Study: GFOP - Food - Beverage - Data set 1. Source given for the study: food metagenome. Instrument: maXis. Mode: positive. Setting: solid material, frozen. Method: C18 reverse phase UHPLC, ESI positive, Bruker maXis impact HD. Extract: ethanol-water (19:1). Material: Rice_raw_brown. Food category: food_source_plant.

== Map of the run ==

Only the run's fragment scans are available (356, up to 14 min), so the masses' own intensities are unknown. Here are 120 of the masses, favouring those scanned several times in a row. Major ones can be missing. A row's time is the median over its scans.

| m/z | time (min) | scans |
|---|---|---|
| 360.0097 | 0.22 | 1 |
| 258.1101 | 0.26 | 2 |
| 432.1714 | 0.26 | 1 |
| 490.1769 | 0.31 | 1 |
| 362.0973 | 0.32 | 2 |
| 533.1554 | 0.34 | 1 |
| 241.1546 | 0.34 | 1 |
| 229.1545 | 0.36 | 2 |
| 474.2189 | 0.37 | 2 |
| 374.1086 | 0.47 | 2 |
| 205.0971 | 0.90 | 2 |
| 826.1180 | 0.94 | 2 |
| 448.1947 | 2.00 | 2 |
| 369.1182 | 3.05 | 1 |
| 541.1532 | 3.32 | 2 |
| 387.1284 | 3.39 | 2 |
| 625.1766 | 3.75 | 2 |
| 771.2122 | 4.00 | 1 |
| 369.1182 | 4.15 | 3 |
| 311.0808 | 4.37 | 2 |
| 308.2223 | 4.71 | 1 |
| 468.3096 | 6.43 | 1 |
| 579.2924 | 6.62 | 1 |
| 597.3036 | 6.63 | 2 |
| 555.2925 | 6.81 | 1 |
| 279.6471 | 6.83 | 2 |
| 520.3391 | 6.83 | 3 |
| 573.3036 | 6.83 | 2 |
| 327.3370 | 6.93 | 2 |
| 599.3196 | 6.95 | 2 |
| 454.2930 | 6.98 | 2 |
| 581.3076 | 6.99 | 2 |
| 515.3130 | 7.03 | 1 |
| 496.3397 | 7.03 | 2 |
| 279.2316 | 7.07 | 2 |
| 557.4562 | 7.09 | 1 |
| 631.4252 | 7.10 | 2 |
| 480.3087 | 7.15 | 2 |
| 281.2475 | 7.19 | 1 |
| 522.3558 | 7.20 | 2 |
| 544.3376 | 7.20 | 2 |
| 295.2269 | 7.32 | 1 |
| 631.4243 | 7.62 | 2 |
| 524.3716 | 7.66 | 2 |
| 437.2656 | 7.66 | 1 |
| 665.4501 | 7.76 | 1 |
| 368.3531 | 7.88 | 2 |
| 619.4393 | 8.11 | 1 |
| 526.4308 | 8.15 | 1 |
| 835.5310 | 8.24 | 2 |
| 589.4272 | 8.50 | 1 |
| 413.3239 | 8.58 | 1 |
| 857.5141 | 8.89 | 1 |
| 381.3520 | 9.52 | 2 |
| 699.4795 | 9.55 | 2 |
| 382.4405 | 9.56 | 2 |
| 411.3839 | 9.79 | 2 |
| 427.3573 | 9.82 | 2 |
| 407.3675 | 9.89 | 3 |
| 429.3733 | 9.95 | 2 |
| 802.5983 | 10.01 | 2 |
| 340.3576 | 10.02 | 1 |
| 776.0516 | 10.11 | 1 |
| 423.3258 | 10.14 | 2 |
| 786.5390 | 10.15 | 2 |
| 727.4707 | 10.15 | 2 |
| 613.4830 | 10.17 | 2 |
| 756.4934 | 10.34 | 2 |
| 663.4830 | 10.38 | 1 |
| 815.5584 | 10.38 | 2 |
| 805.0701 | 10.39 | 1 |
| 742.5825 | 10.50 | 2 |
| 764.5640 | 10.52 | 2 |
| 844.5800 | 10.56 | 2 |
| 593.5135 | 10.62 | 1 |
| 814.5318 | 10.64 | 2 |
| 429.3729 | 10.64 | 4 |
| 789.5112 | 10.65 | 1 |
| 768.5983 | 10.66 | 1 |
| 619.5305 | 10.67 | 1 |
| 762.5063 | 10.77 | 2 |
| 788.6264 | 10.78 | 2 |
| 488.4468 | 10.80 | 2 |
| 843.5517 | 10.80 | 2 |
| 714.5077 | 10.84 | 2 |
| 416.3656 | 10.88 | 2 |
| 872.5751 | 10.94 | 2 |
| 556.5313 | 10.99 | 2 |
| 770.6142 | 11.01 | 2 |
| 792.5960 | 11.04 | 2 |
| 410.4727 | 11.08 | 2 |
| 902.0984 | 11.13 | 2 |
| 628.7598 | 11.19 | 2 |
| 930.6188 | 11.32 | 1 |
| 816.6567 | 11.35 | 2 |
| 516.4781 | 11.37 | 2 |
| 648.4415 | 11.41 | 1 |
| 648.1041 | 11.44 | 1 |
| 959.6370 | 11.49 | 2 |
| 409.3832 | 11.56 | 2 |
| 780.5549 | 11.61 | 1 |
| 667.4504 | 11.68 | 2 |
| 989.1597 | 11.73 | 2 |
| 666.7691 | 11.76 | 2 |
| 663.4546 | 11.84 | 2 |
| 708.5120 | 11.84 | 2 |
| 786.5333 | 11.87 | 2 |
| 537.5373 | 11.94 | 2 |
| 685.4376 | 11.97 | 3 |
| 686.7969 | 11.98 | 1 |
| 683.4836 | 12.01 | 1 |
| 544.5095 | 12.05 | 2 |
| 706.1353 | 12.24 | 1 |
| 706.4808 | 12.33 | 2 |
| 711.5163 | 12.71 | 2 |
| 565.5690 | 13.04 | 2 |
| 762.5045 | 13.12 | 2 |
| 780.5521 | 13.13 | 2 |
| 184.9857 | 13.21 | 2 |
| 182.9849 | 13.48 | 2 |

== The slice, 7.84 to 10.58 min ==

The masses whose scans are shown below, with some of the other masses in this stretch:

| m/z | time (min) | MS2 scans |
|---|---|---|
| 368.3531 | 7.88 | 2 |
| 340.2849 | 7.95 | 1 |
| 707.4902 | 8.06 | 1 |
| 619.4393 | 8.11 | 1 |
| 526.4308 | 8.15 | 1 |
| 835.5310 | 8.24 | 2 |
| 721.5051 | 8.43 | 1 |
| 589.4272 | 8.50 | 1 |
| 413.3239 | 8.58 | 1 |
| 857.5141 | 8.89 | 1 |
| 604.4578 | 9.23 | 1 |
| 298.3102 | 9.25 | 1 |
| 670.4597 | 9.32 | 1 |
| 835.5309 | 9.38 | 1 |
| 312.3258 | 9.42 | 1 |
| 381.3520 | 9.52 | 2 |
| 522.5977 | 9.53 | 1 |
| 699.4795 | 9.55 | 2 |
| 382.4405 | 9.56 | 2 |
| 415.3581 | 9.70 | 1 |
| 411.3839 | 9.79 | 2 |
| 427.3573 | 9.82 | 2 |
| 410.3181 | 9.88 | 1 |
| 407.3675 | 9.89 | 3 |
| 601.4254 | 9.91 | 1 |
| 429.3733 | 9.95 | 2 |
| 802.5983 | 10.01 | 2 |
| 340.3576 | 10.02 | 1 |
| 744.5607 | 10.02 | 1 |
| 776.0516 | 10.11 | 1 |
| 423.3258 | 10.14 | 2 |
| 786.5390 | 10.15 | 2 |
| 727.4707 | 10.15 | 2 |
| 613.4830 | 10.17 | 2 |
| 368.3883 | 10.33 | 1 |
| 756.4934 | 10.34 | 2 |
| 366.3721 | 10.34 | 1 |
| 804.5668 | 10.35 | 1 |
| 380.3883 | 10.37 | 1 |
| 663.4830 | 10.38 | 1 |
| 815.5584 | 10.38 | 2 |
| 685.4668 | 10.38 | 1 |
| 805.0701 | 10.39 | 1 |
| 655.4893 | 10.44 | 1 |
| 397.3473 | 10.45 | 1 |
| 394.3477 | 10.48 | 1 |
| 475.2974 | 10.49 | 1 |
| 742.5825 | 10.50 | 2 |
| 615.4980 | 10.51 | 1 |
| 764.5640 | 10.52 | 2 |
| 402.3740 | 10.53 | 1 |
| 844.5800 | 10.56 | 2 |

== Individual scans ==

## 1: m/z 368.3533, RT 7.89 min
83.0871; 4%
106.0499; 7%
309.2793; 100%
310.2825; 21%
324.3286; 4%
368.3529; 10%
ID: A weak lead: FA 18:1 ester of choline, C23H46NO2, [M]+. This scan alone may not settle the call. Estimated probability 0.54.
Assigned peaks: 309.2793 C20H37O2+ loss of C3H9N; 368.3529 C23H46NO2+ (precursor)

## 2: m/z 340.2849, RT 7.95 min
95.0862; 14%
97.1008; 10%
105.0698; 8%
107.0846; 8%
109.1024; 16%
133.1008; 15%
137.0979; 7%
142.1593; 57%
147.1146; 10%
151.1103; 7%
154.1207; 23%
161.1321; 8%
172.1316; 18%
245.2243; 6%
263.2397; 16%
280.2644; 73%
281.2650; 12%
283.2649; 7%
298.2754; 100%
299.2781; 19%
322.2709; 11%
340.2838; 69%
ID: Composition C20H38NO3+; not identified further. Estimated probability 0.99.
Assigned peaks: 95.0862 C7H11+; 97.1008 C7H13+; 105.0698 C8H9+; 109.1024 C8H13+; 133.1008 C10H13+; 142.1593 C9H20N+; 161.1321 C12H17+; 280.2644 C18H34NO+ loss of C2H4O2; 298.2754 C18H36NO2+ loss of C2H2O; 340.2838 C20H38NO3+ (precursor)

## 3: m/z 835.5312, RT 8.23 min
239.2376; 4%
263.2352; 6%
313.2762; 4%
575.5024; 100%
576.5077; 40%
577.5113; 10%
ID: Composition C43H80O13P+; not identified further.

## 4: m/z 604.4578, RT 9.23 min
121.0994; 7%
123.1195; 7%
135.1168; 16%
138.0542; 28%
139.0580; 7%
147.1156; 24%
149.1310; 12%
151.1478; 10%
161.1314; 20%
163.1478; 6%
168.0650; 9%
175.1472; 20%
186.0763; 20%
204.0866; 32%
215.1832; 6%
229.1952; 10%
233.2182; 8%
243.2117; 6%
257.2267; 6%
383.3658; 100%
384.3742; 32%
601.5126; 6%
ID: Tentative composition C36H62NO6+.

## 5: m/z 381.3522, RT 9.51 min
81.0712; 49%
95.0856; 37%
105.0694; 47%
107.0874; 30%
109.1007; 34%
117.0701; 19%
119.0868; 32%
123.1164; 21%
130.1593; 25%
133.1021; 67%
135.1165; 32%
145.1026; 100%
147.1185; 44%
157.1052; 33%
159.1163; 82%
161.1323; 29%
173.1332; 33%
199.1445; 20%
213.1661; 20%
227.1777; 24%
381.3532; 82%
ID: Composition C28H45+; not identified further. Estimated probability 0.95. Class: Steroids and steroid derivatives. This scan alone may not settle the call.
Assigned peaks: 95.0856 C7H11+; 105.0694 C8H9+; 109.1007 C8H13+; 117.0701 C9H9+; 119.0868 C9H11+; 123.1164 C9H15+; 133.1021 C10H13+; 135.1165 C10H15+; 159.1163 C12H15+; 161.1323 C12H17+; 173.1332 C13H17+; 381.3532 C28H45+ (precursor)

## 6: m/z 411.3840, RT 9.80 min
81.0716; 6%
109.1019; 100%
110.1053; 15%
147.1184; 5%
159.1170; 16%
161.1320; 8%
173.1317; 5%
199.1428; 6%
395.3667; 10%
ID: Tentative composition C26H51O3+. Estimated probability 0.88. Class: Fatty Acyls. This scan alone may not settle the call.
Assigned peaks: 109.1019 C8H13+; 159.1170 C12H15+; 161.1320 C12H17+

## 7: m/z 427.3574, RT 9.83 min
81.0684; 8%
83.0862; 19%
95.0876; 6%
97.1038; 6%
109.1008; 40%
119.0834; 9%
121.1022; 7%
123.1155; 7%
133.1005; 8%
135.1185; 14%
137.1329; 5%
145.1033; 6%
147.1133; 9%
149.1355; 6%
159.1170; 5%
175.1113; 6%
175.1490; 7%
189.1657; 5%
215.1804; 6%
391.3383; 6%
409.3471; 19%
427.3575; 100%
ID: Composition C29H47O2+; not identified further. This scan alone may not settle the call. Estimated probability 0.98.
Assigned peaks: 83.0862 C6H11+; 109.1008 C8H13+; 121.1022 C9H13+; 133.1005 C10H13+; 137.1329 C10H17+; 159.1170 C12H15+; 175.1113 C12H15O+; 175.1490 C13H19+; 215.1804 C16H23+; 409.3471 C29H45O+ loss of H2O; 427.3575 C29H47O2+ (precursor)
Chance of each structure for C29H46O2 [M+H]+: 7-Oxostigmasterol, CCC(C=CC(C)C1CCC2C3C(=O)C=C4CC(O)CCC4(C)C3CCC12C)C(C)C (16%); CC=C(CCC(C)C1CCC2C3=CC4OC45CC(O)CCC5(C)C3CCC21C)C(C)C (5%); CC=C(CCC(C)C1CCC2C3=C(CCC21C)C1(C)CCC(O)CC1CC3=O)C(C)C (4%); not listed (75%)

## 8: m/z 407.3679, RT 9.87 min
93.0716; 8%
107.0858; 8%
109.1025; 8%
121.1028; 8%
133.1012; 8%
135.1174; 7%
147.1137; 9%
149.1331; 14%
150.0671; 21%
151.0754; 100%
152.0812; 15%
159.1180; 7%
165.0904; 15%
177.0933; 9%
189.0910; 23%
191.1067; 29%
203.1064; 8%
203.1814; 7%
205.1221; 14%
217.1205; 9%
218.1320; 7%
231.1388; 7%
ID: Fragments with one fitting formula: 149.1331 C11H17+, 135.1174 C10H15+, 133.1012 C10H13+, 107.0858 C8H11+.

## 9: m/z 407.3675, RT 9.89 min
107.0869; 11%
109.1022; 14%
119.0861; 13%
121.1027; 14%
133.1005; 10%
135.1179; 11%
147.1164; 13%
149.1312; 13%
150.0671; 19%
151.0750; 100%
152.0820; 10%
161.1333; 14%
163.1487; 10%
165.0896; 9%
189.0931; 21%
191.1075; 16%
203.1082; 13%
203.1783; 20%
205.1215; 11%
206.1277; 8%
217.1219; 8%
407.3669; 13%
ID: Tentative composition C30H47+. The call may need more than this one scan. Much of the strong signal is not assigned to this ion.

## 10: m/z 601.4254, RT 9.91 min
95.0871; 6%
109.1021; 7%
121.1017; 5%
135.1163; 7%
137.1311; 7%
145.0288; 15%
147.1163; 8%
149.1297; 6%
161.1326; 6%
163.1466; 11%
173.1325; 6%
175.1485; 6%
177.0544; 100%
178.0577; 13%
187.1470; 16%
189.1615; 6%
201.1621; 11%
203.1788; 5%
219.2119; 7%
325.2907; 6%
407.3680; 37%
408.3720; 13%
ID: Composition C40H57O4+; not identified further. Estimated probability 0.96.
Assigned peaks: 109.1021 C8H13+; 121.1017 C9H13+; 135.1163 C10H15+; 145.0288 C9H5O2+; 147.1163 C11H15+; 161.1326 C12H17+; 173.1325 C13H17+; 175.1485 C13H19+; 177.0544 C10H9O3+; 219.2119 C16H27+; 325.2907 C24H37+; 407.3680 C30H47+

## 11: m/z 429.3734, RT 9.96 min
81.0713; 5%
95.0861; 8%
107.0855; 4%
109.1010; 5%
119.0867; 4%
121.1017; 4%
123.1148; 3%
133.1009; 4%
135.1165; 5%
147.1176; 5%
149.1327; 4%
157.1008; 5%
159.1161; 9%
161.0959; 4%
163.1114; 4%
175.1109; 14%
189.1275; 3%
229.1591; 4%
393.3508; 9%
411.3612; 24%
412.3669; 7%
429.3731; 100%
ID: Ion C29H49O2+, likely [M+H]+ of C29H48O2; structure open.

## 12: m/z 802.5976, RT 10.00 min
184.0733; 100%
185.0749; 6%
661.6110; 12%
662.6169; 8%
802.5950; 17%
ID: Likely the lipid PC 36:2;O (C44H84NO9P, [M+H]+). This scan alone may not settle the call. Estimated probability 0.86.
Assigned peaks: 184.0733 C5H15NO4P+

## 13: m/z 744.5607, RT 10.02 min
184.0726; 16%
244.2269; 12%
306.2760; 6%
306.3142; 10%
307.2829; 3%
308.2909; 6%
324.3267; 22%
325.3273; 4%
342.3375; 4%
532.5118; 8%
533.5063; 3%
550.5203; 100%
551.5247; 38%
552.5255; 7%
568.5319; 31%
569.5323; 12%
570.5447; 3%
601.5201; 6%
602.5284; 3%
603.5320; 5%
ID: Ion C41H78NO10+, likely [M+H]+ of C41H77NO10; structure open. Estimated probability 0.87. Class: Sphingolipids.
Assigned peaks: 244.2269 C14H30NO2+; 324.3267 C21H42NO+; 550.5203 C35H68NO3+; 568.5319 C35H70NO4+; 601.5201 C39H69O4+

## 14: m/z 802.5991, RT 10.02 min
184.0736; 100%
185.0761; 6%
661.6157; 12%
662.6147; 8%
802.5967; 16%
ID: Likely the lipid PC 36:2;O (C44H84NO9P, [M+H]+). Estimated probability 0.89.
Assigned peaks: 184.0736 C5H15NO4P+; 661.6157 C43H81O4+; 802.5967 C44H85NO9P+ (precursor)

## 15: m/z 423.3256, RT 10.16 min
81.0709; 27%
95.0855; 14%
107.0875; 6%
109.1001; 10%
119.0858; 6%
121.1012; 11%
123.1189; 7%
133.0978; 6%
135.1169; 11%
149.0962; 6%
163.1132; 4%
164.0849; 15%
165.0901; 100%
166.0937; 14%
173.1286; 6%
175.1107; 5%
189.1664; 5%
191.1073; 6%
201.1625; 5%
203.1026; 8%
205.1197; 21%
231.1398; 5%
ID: Tentative composition C29H43O2+. This scan alone may not settle the call.

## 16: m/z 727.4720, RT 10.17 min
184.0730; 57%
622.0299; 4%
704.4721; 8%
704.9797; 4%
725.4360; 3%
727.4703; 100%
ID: Tentative formulas, best first: C50H63O4+ 0.13.

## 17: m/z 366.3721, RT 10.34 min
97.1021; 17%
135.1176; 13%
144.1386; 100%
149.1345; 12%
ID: Ion C24H48NO+, likely [M+H]+ of C24H47NO; structure open. Estimated probability 0.82.
Assigned peaks: 97.1021 C7H13+; 135.1176 C10H15+; 144.1386 C8H18NO+

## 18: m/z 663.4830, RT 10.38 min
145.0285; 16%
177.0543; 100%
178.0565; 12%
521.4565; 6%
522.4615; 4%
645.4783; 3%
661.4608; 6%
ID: Ion C39H67O8+, likely [M+H]+ of C39H66O8; structure open. Estimated probability 0.98. Class: Cinnamic acids and derivatives.
Assigned peaks: 145.0285 C9H5O2+; 177.0543 C10H9O3+; 521.4565 C33H61O4+
Chance of each structure for C39H66O8 [M+H]+: COc1cc(C=CC(=O)OCCCCCCCCCCCCCCCCCCCCCCCCCC(=O)OCC(O)CO)ccc1O (46%); not listed (54%)

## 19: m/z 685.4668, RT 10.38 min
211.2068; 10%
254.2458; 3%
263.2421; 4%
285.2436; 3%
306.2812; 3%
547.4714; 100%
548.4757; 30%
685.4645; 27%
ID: Appears at about the same time as scan 18, and together they fit one molecule, C39H66O8, as [M+H]+ there and [M+Na]+ here. So this ion is probably C39H66NaO8+.

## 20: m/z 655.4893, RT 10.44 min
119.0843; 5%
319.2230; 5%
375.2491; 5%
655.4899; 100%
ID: Tentative composition C39H68NaO6+. This scan alone may not settle the call.

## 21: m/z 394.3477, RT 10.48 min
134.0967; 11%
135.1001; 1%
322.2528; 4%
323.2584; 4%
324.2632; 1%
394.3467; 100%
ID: [M+H]+ of C28H43N, probably DODPA, CC(C)(C)CC(C)(C)c1ccc(Nc2ccc(C(C)(C)CC(C)(C)C)cc2)cc1. Estimated probability 0.71. Class: Benzene and substituted derivatives.
Assigned peaks: 134.0967 C9H12N+; 322.2528 C23H32N+ loss of C5H12; 394.3467 C28H44N+ (precursor)
Chance of each structure for C28H43N [M+H]+: DODPA, CC(C)(C)CC(C)(C)c1ccc(Nc2ccc(C(C)(C)CC(C)(C)C)cc2)cc1 (71%); CCCCCC(C)(C)c1ccc(Nc2ccc(C(C)(C)CCCCC)cc2)cc1 (12%); CCC(C)(C)C(C)(C)c1ccc(Nc2ccc(C(C)(C)C(C)(C)CC)cc2)cc1 (4%); not listed (13%)

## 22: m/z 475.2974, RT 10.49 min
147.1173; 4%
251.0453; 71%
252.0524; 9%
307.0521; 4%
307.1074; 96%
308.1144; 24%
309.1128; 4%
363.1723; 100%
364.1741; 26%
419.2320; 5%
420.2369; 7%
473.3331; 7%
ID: Tentative composition C28H44O4P+. The call may need more than this one scan.

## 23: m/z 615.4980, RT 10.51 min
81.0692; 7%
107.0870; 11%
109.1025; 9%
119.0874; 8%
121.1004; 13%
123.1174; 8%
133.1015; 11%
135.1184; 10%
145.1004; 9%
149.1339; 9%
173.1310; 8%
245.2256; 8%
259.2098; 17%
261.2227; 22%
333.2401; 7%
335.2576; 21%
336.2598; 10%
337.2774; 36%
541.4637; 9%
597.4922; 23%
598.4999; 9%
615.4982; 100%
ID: Composition C39H67O5+; not identified further. This scan alone may not settle the call.

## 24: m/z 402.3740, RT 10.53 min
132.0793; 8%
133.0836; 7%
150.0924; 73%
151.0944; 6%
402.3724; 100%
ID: Ion C27H48NO+, likely [M+H]+ of C27H47NO; structure open. Estimated probability 0.78.
Assigned peaks: 150.0924 C9H12NO+; 402.3724 C27H48NO+ (precursor)
Chance of each structure for C27H47NO [M+H]+: N-octadecyl-3-phenylpropanamide, CCCCCCCCCCCCCCCCCCNC(=O)CCc1ccccc1 (18%); CCCCCCCCCCCCCCCCCCNC(=O)c1ccc(CC)cc1 (in silico) (11%); not listed (71%)

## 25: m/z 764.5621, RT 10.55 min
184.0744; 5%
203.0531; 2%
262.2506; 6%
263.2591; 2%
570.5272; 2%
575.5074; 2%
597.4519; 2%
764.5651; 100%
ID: Lipid: PC O-36:6 (C44H78NO7P, [M+H]+).
Assigned peaks: 184.0744 C5H15NO4P+; 570.5272 C38H68NO2+; 575.5074 C40H65NO+•; 764.5651 C44H79NO7P+ (precursor)

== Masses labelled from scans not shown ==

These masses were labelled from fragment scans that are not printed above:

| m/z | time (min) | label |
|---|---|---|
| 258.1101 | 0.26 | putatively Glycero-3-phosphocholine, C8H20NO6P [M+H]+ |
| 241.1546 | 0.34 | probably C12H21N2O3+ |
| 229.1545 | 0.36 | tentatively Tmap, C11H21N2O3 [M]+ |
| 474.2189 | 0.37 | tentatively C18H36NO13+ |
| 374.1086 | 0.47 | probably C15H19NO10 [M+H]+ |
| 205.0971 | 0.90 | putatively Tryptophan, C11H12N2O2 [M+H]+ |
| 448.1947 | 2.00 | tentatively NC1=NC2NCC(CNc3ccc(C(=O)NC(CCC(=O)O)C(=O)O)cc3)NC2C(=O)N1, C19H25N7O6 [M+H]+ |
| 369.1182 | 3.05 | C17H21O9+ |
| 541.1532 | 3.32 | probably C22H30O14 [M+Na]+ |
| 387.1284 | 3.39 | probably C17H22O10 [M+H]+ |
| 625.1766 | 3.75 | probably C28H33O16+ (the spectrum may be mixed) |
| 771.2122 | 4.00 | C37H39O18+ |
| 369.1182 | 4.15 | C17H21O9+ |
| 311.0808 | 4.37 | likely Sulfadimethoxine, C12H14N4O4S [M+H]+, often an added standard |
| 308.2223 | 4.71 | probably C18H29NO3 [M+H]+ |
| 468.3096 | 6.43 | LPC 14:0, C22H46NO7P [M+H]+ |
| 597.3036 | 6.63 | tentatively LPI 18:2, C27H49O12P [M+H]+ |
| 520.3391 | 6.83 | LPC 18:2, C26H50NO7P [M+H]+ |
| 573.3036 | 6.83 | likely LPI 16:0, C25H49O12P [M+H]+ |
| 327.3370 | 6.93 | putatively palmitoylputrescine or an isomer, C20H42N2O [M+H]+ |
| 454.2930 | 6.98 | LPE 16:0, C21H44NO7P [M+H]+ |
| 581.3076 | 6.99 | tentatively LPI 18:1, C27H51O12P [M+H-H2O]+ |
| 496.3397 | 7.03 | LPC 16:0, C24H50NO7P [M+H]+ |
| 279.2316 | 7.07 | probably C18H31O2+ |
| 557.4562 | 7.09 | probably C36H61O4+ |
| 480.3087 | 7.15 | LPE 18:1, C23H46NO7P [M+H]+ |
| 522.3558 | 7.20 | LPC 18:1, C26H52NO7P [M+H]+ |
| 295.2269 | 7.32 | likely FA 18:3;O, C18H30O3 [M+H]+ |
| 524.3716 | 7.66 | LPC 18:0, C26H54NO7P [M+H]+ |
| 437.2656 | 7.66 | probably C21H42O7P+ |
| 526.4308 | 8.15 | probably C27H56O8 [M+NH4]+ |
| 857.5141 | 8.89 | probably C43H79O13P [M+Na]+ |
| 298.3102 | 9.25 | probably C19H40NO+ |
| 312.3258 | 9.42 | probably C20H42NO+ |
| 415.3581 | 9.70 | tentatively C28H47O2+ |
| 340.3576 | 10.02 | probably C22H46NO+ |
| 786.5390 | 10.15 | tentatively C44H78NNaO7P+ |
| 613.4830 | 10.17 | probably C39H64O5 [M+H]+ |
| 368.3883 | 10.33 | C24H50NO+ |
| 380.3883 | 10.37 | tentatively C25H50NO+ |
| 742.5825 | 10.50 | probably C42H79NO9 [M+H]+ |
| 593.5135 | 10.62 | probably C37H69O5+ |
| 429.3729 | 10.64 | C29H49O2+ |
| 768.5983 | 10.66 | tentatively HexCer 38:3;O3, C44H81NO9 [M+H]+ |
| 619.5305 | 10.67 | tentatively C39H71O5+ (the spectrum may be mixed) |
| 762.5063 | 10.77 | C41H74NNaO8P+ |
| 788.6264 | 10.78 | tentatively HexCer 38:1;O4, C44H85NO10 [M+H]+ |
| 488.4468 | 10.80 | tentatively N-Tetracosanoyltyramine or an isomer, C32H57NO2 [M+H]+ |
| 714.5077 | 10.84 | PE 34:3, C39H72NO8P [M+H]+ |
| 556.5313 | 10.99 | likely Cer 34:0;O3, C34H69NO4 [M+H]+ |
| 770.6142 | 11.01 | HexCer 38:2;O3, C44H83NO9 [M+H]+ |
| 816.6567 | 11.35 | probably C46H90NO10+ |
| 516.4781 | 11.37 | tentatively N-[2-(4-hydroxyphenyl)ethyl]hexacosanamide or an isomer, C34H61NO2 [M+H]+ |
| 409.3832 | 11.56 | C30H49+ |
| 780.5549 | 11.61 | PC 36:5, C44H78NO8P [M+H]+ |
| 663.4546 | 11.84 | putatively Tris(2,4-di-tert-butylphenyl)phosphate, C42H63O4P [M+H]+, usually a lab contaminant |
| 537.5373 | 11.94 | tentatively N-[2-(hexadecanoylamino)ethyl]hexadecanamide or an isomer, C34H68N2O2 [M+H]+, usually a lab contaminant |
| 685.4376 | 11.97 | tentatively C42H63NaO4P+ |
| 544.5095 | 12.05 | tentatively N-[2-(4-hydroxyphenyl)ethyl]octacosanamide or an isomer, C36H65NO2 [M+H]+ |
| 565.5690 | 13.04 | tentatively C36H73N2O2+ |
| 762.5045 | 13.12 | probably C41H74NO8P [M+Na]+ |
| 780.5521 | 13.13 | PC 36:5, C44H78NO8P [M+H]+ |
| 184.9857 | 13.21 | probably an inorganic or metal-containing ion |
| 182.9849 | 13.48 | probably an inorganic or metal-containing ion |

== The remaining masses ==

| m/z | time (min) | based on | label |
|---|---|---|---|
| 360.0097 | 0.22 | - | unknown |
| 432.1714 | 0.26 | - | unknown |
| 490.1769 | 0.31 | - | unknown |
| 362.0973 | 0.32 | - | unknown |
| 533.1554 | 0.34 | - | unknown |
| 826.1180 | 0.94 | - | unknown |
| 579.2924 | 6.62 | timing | probably [M+H-H2O]+ of the molecule that gives 597.3036 (tentatively LPI 18:2) |
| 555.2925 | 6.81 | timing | probably [M+H-H2O]+ of the molecule that gives 573.3036 (likely LPI 16:0) |
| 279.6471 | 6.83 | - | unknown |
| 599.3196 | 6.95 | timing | probably [M+H]+ of the molecule that gives 581.3076 (tentatively LPI 18:1) |
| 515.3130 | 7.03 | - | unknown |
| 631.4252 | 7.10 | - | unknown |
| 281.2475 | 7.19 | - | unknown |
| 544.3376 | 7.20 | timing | probably [M+Na]+ of the molecule that gives 522.3558 (LPC 18:1) |
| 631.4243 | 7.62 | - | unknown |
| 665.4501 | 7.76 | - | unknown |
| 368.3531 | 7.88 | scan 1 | tentatively FA 18:1 ester of choline, C23H46NO2 [M]+ |
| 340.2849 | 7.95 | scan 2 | C20H38NO3+ |
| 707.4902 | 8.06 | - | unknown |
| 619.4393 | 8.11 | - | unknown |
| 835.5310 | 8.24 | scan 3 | probably C43H80O13P+ |
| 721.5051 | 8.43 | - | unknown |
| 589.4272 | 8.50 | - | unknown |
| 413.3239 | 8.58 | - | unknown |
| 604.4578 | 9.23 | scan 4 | tentatively C36H62NO6+ |
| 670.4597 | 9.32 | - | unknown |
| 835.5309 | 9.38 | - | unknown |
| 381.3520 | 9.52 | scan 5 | probably C28H45+ |
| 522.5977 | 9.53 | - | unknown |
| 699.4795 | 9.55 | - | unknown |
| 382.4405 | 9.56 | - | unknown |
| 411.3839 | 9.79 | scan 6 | tentatively C26H51O3+ |
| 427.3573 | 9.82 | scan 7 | probably C29H47O2+ |
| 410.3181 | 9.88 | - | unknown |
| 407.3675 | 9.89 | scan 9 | tentatively C30H47+ (the spectrum may be mixed) |
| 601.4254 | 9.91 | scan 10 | C40H57O4+ |
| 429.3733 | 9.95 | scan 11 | probably C29H48O2 [M+H]+ |
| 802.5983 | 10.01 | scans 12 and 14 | likely PC 36:2;O, C44H84NO9P [M+H]+ |
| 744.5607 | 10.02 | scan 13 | probably C41H77NO10 [M+H]+ |
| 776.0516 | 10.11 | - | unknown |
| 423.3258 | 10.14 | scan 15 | tentatively C29H43O2+ |
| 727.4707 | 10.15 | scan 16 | unknown |
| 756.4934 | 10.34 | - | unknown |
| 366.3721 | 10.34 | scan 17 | probably C24H47NO [M+H]+ |
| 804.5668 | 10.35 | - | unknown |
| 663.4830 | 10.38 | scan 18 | probably C39H66O8 [M+H]+ |
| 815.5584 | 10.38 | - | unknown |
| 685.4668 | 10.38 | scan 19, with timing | probably [M+Na]+ of the molecule that gives 663.4830 (C39H66O8) |
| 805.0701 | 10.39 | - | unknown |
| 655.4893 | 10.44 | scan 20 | tentatively C39H68NaO6+ |
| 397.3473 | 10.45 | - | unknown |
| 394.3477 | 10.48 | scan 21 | likely DODPA, C28H43N [M+H]+, usually a lab contaminant |
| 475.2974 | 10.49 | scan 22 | tentatively C28H44O4P+ |
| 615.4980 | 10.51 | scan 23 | probably C39H67O5+ |
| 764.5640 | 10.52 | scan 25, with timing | PC O-36:6, C44H78NO7P [M+H]+, though it may just be [M+Na]+ of the molecule that gives 742.5825 (C42H79NO9) |
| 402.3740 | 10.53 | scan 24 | probably C27H47NO [M+H]+ |
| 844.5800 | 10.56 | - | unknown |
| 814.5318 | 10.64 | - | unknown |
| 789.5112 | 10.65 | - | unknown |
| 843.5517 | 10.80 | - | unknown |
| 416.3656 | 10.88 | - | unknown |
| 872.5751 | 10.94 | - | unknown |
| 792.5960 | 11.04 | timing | probably [M+Na]+ of the molecule that gives 770.6142 (HexCer 38:2;O3) |
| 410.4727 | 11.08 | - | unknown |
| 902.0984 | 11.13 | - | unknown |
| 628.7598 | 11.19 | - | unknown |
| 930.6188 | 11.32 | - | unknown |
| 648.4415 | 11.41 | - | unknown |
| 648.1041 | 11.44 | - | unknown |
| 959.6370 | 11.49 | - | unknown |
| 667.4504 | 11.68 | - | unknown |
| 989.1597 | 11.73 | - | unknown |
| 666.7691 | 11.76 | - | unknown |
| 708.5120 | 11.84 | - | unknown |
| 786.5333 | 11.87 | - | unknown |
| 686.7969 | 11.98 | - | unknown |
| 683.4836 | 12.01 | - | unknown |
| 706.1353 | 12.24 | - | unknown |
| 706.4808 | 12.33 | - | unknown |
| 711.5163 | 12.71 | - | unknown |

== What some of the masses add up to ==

- At 6.63 min, 2 masses probably come from one molecule, tentatively LPI 18:2 (C27H49O12P): 597.3036 [M+H]+ and 579.2924 [M+H-H2O]+.
- At 6.83 min, 2 masses probably come from one molecule, likely LPI 16:0 (C25H49O12P): 573.3036 [M+H]+ and 555.2925 [M+H-H2O]+.
- At 6.99 min, 2 masses probably come from one molecule, tentatively LPI 18:1 (C27H51O12P): 581.3076 [M+H-H2O]+ and 599.3196 [M+H]+.
- At 7.20 min, 2 masses probably come from one molecule, LPC 18:1 (C26H52NO7P): 522.3558 [M+H]+ and 544.3376 [M+Na]+.
- At 10.38 min, 2 masses probably come from one molecule, C39H66O8: 663.4830 [M+H]+ and 685.4668 [M+Na]+.
- At 11.01 min, 2 masses probably come from one molecule, HexCer 38:2;O3 (C44H83NO9): 770.6142 [M+H]+ and 792.5960 [M+Na]+.